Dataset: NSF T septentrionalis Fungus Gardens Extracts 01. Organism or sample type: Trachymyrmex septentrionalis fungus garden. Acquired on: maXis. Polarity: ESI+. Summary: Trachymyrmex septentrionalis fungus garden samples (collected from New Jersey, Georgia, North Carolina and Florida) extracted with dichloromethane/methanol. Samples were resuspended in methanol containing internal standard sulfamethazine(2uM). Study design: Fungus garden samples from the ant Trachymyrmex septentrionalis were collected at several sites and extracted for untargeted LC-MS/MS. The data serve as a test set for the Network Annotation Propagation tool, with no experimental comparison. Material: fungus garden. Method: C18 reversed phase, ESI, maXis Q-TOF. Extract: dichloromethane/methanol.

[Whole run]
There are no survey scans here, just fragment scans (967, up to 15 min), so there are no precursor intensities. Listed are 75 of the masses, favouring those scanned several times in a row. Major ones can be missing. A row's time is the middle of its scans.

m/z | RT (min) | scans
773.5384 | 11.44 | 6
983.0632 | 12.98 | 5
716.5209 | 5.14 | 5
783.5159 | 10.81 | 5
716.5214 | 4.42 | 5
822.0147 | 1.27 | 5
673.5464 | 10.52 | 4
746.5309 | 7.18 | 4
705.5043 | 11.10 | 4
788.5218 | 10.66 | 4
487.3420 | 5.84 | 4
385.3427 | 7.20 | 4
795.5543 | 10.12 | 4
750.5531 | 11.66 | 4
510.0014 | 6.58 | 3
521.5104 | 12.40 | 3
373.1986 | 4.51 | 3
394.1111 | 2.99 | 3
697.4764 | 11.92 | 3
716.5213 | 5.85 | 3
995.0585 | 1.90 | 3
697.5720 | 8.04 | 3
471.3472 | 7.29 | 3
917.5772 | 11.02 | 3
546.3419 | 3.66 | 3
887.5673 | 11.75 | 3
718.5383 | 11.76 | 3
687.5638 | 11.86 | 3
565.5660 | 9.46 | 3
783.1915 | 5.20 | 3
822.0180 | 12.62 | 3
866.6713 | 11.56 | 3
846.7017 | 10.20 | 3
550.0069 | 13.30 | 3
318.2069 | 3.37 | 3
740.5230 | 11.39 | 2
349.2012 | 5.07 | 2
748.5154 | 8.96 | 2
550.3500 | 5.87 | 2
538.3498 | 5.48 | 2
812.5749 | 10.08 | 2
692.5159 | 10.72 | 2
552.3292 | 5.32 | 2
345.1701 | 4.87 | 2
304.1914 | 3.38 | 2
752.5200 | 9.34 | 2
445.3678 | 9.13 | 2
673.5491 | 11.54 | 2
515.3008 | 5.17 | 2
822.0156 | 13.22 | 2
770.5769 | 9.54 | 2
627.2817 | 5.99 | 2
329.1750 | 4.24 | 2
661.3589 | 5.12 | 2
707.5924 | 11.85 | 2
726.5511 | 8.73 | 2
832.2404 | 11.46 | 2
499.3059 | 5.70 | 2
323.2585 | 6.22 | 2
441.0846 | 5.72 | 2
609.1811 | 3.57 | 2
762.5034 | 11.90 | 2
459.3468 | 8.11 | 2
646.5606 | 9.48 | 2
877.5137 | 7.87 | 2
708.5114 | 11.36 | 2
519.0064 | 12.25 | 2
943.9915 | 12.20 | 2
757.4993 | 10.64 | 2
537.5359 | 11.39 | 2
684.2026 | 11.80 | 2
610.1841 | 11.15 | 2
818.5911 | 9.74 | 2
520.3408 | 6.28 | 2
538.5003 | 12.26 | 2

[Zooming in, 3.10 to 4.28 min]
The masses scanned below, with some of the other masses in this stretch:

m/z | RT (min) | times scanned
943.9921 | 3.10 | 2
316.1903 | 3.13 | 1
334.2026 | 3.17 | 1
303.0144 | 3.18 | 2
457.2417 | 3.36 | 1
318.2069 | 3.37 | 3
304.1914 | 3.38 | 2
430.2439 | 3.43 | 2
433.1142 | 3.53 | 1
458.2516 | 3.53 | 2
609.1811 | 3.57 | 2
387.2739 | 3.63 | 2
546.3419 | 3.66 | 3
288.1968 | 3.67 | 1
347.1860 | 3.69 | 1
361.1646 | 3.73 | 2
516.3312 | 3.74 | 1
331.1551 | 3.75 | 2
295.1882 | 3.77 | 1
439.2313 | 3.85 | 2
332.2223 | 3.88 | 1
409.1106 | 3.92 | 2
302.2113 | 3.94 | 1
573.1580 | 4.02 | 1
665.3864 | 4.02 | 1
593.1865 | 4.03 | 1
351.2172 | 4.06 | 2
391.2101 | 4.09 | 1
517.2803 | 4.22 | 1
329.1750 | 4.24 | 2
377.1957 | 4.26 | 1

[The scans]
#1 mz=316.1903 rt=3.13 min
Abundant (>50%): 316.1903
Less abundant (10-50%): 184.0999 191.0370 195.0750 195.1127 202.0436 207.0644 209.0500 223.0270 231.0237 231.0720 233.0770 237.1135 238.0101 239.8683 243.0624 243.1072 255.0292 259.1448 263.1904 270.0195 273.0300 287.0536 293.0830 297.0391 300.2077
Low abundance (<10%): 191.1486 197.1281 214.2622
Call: Ion formula probably C19H26NO3+. Another ion of the same compound would help confirm this. Some main peaks are unassigned, so the spectrum may be mixed.

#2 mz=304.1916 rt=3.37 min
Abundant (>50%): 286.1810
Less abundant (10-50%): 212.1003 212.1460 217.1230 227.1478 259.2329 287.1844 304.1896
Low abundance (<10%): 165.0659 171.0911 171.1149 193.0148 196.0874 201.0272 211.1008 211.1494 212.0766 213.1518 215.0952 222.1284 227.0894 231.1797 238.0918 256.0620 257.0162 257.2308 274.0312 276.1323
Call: Ion formula probably C18H26NO3+. A better scan would help confirm this. Confidence 0.80.
Peaks: 304.1896: precursor; 286.1810: C18H24NO2+; 222.1284: C16H16N+; 217.1230: C14H17O2+

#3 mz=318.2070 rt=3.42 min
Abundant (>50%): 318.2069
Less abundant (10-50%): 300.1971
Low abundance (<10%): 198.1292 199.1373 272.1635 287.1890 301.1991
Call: Ion formula C19H28NO3+; adduct and structure open. A better scan would help confirm this.

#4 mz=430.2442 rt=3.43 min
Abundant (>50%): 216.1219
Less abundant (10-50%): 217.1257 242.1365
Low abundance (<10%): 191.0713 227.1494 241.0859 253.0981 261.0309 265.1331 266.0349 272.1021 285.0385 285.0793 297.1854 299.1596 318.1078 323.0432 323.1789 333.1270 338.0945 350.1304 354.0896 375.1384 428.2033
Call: Tentatively COC(=O)CCC(=O)OCCN1C(C)(C)CC(OC(=O)CCC(=O)OC)CC1(C)C (C21H35NO8, [M+H]+). A better scan would help confirm this. Confidence 0.58.
Chance of each structure for C21H35NO8 [M+H]+: COC(=O)CCC(=O)OCCN1C(C)(C)CC(OC(=O)CCC(=O)OC)CC1(C)C, p=58%; not listed, p=42%
Peaks: 297.1854: C20H25O2+; 216.1219: C10H18NO4+

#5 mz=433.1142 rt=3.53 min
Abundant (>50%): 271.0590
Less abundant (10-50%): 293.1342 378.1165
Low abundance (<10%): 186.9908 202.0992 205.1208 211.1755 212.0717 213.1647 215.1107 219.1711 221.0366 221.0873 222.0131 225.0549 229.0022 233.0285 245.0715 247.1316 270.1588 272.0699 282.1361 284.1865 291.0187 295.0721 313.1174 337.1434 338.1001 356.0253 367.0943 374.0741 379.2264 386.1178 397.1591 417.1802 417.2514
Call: Ion formula probably C21H21O10+. Confidence 0.70.
Peaks: 271.0590: C15H11O5+; 233.0285: C8H9O8+; 225.0549: C14H9O3+

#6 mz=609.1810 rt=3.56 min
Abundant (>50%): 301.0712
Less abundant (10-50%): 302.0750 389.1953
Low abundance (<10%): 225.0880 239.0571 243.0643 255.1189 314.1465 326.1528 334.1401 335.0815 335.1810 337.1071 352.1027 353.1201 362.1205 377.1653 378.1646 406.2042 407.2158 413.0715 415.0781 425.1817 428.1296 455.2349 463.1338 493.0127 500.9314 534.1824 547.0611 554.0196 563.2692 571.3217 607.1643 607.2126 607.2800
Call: Ion formula C28H33O15+; adduct and structure open. Confidence 0.99. Likely class: Flavonoids.
Peaks: 425.1817: C21H29O9+; 413.0715: C17H17O12+; 389.1953: C22H29O6+; 337.1071: C20H17O5+; 335.0815: C9H19O13+; 301.0712: C16H13O6+; 243.0643: C14H11O4+

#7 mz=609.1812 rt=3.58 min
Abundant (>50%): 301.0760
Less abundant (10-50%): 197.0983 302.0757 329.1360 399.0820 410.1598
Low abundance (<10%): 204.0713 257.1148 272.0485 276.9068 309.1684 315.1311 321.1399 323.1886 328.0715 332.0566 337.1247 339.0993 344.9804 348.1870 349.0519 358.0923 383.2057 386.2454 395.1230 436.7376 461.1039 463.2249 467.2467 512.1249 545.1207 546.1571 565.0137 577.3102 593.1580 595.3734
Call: Ion formula C28H33O15+; adduct and structure open. A better scan would help confirm this. Confidence 0.96.
Peaks: 309.1684: C17H25O5+; 301.0760: C9H17O11+

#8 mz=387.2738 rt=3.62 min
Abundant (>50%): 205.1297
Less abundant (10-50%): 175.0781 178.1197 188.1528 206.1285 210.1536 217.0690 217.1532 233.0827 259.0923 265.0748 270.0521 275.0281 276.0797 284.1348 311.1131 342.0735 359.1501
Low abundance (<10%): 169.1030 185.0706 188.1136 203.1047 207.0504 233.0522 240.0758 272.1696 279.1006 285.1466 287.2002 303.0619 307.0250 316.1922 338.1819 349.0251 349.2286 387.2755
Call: Ion formula probably C20H36N4NaO2+. A better scan would help confirm this.

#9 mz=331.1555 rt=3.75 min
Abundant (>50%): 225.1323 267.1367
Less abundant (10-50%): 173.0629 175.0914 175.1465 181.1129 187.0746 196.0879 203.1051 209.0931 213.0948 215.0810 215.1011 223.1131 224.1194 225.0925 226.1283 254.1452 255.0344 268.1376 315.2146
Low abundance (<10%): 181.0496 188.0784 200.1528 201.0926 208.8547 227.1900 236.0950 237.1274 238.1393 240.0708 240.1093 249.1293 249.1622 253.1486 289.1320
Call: Ion formula C19H23O5+; adduct and structure open. A better scan would help confirm this.

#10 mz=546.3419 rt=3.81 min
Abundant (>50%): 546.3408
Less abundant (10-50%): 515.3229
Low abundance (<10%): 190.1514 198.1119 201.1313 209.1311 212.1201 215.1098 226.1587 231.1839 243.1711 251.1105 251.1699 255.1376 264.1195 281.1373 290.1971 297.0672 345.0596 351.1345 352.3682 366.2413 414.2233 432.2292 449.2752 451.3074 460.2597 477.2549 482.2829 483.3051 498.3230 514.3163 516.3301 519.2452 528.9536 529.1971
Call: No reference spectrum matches. Formula: undetermined. Neutral losses: CH2O to 516.3301, CH4O to 514.3163.

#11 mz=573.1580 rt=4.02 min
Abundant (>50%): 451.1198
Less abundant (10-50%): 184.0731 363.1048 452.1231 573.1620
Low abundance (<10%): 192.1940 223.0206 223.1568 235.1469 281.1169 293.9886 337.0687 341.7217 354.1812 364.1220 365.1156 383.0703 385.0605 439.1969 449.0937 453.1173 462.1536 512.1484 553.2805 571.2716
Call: Ion formula probably C26H30NaO13+. Confidence 0.81.
Peaks: 573.1620: precursor; 451.1198: C19H24NaO11+; 363.1048: C16H20NaO8+; 281.1169: C18H17O3+; 235.1469: C18H19+; 223.0206: C8H8NaO6+

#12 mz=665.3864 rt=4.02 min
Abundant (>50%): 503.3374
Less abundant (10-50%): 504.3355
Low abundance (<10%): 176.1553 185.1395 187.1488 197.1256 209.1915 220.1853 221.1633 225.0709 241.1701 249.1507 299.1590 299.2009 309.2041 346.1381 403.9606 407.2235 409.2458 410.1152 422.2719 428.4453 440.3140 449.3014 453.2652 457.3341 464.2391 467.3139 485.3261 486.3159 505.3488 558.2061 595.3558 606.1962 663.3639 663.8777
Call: Ion formula probably C36H57O11+. A better scan would help confirm this. Confidence 0.82.
Chance of each structure for C36H56O11 [M+H]+: CC1CCC2(C(=O)OC3OC(CO)C(O)C(O)C3O)CCC3(C)C(=CCC4C5(C)CC(O)C(O)C(C)(C=O)C5CCC43C)C2C1(C)O, p=15%; CC1(C)CCC2(C(=O)OC3OC(CO)C(O)C(O)C3O)CCC3(C)C(=CC(=O)C4C5(C)CC(O)C(O)C(C)(C)C5CCC43C)C2C1O, p=3%; CC1(C)CCC2(C(=O)OC3OC(CO)C(O)C(O)C3O)CCC3(C)C(=CCC4C5(C)CC(O)C(O)C(C)(C=O)C5CCC43C)C2C1O, p=3%; not listed, p=79%
Peaks: 503.3374: C30H47O6+; 485.3261: C30H45O5+; 467.3139: C30H43O4+; 299.2009: C20H27O2+; 187.1488: C14H19+

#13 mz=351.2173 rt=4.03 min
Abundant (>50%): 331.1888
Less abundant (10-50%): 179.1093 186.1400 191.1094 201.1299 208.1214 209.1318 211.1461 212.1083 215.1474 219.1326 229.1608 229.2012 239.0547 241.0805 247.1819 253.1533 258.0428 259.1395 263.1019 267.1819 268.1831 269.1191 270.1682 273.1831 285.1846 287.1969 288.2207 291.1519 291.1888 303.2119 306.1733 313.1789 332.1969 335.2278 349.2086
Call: Ion formula probably C20H31O5+. Some main peaks are unassigned, so the spectrum may be mixed.

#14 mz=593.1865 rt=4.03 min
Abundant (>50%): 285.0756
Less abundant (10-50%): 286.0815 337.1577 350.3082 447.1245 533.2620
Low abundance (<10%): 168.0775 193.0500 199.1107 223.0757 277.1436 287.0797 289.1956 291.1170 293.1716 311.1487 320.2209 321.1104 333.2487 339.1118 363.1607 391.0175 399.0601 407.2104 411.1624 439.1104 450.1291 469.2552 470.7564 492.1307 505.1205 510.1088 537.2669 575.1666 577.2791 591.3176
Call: Ion formula C28H33O14+; adduct and structure open. Confidence 0.95.
Chance of each structure for C28H32O14 [M+H]+: Acacetin-7-O-rutinoside, COc1ccc(-c2cc(=O)c3c(O)cc(OC4OC(COC5OC(C)C(O)C(O)C5O)C(O)C(O)C4O)cc3o2)cc1, p=10%; not listed, p=90%
Peaks: 337.1577: C25H21O+; 321.1104: C20H17O4+; 311.1487: C16H23O6+; 291.1170: C23H15+; 289.1956: C22H25+; 285.0756: C16H13O5+; 277.1436: C16H21O4+; 223.0757: C15H11O2+; 199.1107: C14H15O+; 193.0500: C10H9O4+

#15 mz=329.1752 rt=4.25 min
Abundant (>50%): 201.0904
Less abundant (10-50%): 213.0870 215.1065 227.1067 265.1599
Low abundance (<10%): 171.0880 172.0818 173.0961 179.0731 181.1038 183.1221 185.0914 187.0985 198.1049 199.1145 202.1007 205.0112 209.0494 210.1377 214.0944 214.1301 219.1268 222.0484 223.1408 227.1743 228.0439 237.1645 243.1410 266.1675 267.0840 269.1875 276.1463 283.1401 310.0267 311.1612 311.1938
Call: Likely formula C20H24O4 ([M+H]+, ion C20H25O4+). Confidence 0.77.
Peaks: 237.1645: C18H21+; 227.1067: C15H15O2+; 215.1065: C14H15O2+; 201.0904: C13H13O2+; 173.0961: C12H13O+

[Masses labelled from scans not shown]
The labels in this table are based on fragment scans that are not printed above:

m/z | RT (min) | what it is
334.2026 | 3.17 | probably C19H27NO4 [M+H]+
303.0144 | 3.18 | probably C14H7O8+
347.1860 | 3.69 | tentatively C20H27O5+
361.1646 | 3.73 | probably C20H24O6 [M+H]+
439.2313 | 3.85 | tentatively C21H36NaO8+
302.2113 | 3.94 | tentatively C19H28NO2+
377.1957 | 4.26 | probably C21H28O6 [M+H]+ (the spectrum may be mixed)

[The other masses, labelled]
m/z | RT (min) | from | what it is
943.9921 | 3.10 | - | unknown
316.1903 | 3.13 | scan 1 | tentatively C19H26NO3+ (the spectrum may be mixed)
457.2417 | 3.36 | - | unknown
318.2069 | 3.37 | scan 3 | probably C19H28NO3+
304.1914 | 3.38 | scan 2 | tentatively C18H26NO3+
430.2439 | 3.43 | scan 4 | tentatively COC(=O)CCC(=O)OCCN1C(C)(C)CC(OC(=O)CCC(=O)OC)CC1(C)C, C21H35NO8 [M+H]+, usually a lab contaminant
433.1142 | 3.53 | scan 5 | tentatively C21H21O10+
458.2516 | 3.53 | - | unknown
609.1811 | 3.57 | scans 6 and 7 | C28H33O15+
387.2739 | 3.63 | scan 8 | tentatively C20H36N4NaO2+
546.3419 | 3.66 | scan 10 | unknown
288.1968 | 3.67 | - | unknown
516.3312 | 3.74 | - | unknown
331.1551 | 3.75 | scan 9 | probably C19H23O5+
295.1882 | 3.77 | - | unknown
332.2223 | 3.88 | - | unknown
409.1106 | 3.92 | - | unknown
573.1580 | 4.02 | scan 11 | tentatively C26H30NaO13+
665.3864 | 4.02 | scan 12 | tentatively C36H57O11+
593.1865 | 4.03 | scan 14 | C28H33O14+
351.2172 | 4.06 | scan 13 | tentatively C20H31O5+ (the spectrum may be mixed)
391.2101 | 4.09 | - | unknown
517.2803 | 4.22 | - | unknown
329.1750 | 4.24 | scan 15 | probably C20H24O4 [M+H]+